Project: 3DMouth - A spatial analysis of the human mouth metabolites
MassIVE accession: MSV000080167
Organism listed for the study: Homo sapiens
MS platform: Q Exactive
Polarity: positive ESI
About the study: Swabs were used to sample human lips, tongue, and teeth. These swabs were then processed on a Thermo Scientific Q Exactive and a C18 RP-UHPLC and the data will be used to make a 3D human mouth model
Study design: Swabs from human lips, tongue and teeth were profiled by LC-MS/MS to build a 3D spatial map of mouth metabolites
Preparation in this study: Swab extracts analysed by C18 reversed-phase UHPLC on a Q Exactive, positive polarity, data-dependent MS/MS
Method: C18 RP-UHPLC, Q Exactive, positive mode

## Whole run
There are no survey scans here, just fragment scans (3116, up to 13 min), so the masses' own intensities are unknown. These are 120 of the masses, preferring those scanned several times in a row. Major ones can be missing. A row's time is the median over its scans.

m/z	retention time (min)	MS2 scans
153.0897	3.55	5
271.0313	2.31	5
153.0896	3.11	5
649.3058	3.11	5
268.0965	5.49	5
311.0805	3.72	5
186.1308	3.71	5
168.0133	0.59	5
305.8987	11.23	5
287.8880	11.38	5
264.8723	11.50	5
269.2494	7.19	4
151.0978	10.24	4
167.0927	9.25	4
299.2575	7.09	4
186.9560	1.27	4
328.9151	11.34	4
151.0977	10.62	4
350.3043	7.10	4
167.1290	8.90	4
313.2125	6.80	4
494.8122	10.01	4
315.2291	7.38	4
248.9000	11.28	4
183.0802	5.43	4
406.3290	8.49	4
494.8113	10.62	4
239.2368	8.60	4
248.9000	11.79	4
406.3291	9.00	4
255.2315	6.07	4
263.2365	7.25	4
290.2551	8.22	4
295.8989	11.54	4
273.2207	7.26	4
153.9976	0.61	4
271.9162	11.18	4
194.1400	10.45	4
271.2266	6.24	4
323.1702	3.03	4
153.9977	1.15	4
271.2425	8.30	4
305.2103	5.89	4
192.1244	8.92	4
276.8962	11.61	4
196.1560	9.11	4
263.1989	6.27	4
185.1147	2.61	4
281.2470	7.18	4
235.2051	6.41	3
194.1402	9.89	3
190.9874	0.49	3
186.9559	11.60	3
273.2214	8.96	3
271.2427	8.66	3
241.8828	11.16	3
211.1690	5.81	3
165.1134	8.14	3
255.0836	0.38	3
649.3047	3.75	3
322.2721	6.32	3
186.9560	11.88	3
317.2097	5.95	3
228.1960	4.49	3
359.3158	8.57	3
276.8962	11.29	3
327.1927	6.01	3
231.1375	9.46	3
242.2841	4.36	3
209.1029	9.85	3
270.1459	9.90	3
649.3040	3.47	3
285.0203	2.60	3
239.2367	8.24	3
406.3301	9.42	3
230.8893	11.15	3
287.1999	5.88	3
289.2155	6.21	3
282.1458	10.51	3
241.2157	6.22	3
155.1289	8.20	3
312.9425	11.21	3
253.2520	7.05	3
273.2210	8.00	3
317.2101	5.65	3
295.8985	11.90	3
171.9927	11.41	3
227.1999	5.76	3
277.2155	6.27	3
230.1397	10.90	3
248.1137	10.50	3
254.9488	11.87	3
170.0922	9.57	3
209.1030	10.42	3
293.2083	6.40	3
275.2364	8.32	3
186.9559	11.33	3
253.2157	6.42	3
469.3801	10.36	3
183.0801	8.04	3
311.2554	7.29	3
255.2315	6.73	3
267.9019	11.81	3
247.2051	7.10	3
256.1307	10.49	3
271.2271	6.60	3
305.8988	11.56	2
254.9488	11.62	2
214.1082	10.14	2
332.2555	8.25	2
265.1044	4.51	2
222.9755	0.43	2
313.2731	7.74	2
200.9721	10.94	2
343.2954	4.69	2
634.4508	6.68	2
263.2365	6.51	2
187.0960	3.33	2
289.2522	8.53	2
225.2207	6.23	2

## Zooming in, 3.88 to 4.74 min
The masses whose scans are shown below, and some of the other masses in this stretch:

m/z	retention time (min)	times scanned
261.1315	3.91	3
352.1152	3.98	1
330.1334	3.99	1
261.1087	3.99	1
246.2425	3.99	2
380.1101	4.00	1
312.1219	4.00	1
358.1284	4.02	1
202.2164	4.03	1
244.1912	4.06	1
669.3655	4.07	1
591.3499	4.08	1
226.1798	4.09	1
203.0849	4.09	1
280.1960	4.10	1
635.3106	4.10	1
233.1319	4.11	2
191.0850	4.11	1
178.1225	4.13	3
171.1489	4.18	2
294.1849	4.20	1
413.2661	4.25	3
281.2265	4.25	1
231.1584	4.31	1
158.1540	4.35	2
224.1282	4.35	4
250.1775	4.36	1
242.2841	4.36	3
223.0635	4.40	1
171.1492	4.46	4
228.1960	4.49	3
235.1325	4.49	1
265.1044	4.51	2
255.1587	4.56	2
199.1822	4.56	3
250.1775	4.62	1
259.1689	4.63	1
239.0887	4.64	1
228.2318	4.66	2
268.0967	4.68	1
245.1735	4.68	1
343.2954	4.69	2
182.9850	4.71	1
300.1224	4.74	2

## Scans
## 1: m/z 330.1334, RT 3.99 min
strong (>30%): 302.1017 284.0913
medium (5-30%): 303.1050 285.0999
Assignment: Composition C18H20NO5+; not identified further. A better scan would help confirm this.

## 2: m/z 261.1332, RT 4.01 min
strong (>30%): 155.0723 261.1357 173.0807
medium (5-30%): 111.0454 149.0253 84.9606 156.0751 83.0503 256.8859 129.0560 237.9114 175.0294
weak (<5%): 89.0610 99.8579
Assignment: Reads as magnesium adduct ion (MgC12H19N3O2+). Confidence 0.65.

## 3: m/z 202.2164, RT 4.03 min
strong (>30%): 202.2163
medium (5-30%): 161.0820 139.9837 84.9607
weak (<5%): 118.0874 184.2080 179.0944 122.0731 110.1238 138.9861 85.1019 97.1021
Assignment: Best ion formula, uncertain: C12H28NO+. A better scan would help confirm this.

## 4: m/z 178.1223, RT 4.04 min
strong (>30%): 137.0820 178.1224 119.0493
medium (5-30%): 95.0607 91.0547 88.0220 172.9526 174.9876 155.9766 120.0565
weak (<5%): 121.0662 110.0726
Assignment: Composition C11H16NO+; not identified further. A better scan would help confirm this.

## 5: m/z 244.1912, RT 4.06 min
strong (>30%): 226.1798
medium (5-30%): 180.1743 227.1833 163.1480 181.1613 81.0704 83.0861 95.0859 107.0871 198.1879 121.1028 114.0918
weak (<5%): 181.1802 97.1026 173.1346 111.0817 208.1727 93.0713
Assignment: Best ion formula, uncertain: C13H26NO3+. Another ion of the same compound would help confirm this.

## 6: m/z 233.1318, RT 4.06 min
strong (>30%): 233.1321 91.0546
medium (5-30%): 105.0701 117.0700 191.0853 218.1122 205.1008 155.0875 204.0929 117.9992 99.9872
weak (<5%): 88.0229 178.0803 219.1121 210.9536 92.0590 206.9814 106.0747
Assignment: Losses from the precursor: C2H4 to 205.1008, C3H6 to 191.0853. Low-mass fragments fit 117.0700 C9H9+, 105.0701 C8H9+, 91.0546 C7H7+. Formula candidates: C18H17+ 0.27; C10H21N2O2S+ 0.23.

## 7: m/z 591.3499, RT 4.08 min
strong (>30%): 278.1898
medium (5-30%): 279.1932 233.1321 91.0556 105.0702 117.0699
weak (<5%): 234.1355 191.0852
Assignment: Low-mass fragments fit 117.0699 C9H9+, 105.0702 C8H9+.

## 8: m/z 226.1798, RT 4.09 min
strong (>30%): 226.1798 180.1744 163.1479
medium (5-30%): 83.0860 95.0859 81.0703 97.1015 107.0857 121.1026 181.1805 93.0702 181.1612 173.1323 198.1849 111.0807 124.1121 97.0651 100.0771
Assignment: Composition C13H24NO2+; not identified further. Confidence 1.00.
Fragment ions: m/z 226.1798 C13H24NO2+ precursor; m/z 173.1323 C13H17+; m/z 163.1479 C12H19+; m/z 124.1121 C8H14N+; m/z 121.1026 C9H13+; m/z 111.0807 C7H11O+; m/z 107.0857 C8H11+; m/z 100.0771 C5H10NO+; m/z 97.1015 C7H13+; m/z 97.0651 C6H9O+; m/z 95.0859 C7H11+; m/z 93.0702 C7H9+; m/z 83.0860 C6H11+; m/z 81.0703 C6H9+
Ranked candidates: 13-amino-13-oxotridecanoic acid, NC(=O)CCCCCCCCCCCC(=O)O as [M+H-H2O]+ (in silico) 0.09; azacyclotetradecane-2,14-dione, O=C1CCCCCCCCCCCC(=O)N1 as [M+H]+ 0.03; 12-(methylamino)-12-oxododecanoic acid, CNC(=O)CCCCCCCCCCC(=O)O as [M+H-H2O]+ 0.03; not listed 0.85

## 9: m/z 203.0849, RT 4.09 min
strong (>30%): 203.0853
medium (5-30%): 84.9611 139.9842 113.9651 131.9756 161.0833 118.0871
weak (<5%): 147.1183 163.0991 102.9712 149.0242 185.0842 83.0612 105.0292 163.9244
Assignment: Low-mass fragments fit 118.0871 C5H12NO2+, 83.0612 C4H7N2+.

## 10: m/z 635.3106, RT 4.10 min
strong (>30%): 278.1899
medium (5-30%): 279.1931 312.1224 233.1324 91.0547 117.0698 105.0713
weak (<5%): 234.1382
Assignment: Low-mass fragments fit 117.0698 C9H9+, 91.0547 C7H7+.

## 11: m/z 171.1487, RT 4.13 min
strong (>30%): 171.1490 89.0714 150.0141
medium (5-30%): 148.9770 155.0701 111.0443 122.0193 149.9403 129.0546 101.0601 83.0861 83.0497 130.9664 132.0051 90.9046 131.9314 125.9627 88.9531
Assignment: Likely formula C9H18N2O ([M+H]+, ion C9H19N2O+). Much of the strong signal is not assigned to this ion.

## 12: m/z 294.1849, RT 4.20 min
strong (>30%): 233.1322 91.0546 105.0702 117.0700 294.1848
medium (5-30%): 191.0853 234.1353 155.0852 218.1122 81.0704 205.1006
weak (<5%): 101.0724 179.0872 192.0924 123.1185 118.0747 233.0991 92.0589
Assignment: Low-mass fragments fit 117.0700 C9H9+, 105.0702 C8H9+, 91.0546 C7H7+, 81.0704 C6H9+.

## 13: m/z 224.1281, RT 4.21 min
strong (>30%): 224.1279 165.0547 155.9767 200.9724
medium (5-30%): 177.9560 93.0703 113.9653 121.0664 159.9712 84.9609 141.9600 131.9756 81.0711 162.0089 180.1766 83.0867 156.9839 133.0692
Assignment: Composition C12H18NO3+; not identified further. A better scan would help confirm this. Much of the strong signal is not assigned to this ion.

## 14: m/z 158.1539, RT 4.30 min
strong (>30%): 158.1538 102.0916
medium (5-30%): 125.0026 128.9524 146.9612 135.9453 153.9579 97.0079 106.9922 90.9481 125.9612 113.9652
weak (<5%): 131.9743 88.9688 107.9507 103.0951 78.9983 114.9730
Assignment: Best ion formula, uncertain: C9H20NO+.

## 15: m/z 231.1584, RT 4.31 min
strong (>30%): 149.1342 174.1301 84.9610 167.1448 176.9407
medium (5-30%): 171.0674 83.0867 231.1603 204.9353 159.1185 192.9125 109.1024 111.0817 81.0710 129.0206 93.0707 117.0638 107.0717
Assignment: Best ion formula, uncertain: C12H23O4+.

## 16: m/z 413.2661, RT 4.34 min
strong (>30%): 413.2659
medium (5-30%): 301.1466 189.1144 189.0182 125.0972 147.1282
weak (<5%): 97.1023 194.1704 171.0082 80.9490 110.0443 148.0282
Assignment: Composition C24H38NaO4+; not identified further.

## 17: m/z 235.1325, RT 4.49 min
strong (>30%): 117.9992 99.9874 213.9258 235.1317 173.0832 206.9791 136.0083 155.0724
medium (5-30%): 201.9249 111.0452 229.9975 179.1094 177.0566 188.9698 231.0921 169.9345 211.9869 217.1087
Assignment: Low-mass fragments fit 173.0832 C9H9N4+.

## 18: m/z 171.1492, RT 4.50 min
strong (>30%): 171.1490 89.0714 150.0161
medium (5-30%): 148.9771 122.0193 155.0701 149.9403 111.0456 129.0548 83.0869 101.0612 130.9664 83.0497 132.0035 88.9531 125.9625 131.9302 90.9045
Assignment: Best ion formula, uncertain: C9H19N2O+. A better scan would help confirm this. Much of the strong signal is not assigned to this ion.

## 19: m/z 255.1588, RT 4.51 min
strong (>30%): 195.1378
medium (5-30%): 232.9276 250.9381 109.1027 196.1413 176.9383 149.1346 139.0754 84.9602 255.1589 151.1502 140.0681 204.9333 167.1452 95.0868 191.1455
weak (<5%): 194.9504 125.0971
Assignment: Composition C14H23O4+; not identified further. A better scan would help confirm this.

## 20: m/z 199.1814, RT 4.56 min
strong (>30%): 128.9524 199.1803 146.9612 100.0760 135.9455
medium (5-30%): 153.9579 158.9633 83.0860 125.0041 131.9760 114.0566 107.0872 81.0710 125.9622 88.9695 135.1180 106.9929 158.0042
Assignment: Low-mass fragments fit 100.0760 C5H10NO+, 83.0860 C6H11+.

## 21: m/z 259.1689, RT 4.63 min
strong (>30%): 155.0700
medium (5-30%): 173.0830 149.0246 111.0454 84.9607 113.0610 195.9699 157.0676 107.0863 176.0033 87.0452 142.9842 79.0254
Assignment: Low-mass fragments fit 173.0830 C9H9N4+, 107.0863 C8H11+.

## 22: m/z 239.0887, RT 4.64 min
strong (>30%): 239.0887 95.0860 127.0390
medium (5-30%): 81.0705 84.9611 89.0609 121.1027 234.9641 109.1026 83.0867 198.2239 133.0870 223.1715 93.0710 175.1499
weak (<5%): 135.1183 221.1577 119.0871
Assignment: Low-mass fragments fit 133.0870 C6H13O3+, 95.0860 C7H11+, 81.0705 C6H9+.

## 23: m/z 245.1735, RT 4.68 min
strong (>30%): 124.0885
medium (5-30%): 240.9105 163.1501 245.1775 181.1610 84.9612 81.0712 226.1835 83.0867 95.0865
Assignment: Formula candidates: C13H25O4+ 0.16.

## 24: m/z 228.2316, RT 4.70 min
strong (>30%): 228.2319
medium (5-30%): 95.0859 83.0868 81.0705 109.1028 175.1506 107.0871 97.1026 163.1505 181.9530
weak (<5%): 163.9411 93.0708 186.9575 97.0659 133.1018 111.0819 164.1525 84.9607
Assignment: Best ion formula, uncertain: C14H30NO+. A better scan would help confirm this. Confidence 0.90.
Fragment ions: m/z 228.2319 C14H30NO+ precursor; m/z 111.0819 C7H11O+; m/z 97.1026 C7H13+; m/z 97.0659 C6H9O+; m/z 95.0859 C7H11+; m/z 93.0708 C7H9+; m/z 83.0868 C6H11+; m/z 81.0705 C6H9+

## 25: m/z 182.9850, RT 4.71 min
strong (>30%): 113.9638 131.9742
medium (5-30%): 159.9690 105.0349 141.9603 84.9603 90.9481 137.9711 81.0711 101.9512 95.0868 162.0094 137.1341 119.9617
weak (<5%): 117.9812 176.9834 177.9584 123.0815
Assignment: Reads as inorganic or metal-containing ion. Confidence 0.80.

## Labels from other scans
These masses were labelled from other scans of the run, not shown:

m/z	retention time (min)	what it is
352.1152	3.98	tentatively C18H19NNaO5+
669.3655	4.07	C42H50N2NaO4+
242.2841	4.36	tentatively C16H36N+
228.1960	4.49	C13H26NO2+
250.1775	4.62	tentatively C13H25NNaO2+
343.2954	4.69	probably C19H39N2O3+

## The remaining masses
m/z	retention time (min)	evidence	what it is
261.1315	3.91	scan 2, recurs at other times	probably a magnesium adduct ion (perhaps background, or a peak's tail)
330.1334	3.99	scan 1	probably C18H20NO5+
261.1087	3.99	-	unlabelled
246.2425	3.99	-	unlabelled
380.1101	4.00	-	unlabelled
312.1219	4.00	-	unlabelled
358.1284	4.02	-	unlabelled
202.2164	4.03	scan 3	tentatively C12H28NO+
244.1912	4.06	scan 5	tentatively C13H26NO3+
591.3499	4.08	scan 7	unlabelled
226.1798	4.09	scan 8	C13H24NO2+
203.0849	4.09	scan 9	unlabelled
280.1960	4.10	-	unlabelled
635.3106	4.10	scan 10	unlabelled
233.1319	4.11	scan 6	unlabelled
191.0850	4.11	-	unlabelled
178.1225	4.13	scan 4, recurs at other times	probably C11H16NO+ (perhaps background, or a peak's tail)
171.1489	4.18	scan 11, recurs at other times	probably C9H18N2O [M+H]+ (the spectrum may be mixed) (perhaps background, or a peak's tail)
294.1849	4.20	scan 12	unlabelled
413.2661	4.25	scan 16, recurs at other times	probably C24H38NaO4+ (perhaps background, or a peak's tail)
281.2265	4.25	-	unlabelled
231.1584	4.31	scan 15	tentatively C12H23O4+
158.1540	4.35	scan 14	tentatively C9H20NO+
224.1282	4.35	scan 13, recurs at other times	probably C12H18NO3+ (the spectrum may be mixed) (perhaps background, or a peak's tail)
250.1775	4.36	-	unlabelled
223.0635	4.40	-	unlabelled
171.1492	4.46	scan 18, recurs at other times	tentatively C9H19N2O+ (the spectrum may be mixed) (perhaps background, or a peak's tail)
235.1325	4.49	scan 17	unlabelled
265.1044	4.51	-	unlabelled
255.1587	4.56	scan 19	probably C14H23O4+
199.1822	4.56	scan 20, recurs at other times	unlabelled (perhaps background, or a peak's tail)
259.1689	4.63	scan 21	unlabelled
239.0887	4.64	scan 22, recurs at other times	unlabelled (perhaps background, or a peak's tail)
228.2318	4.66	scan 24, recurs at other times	tentatively C14H30NO+ (perhaps background, or a peak's tail)
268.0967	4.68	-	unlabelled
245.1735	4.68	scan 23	unlabelled
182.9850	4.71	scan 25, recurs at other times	probably an inorganic or metal-containing ion (perhaps background, or a peak's tail)
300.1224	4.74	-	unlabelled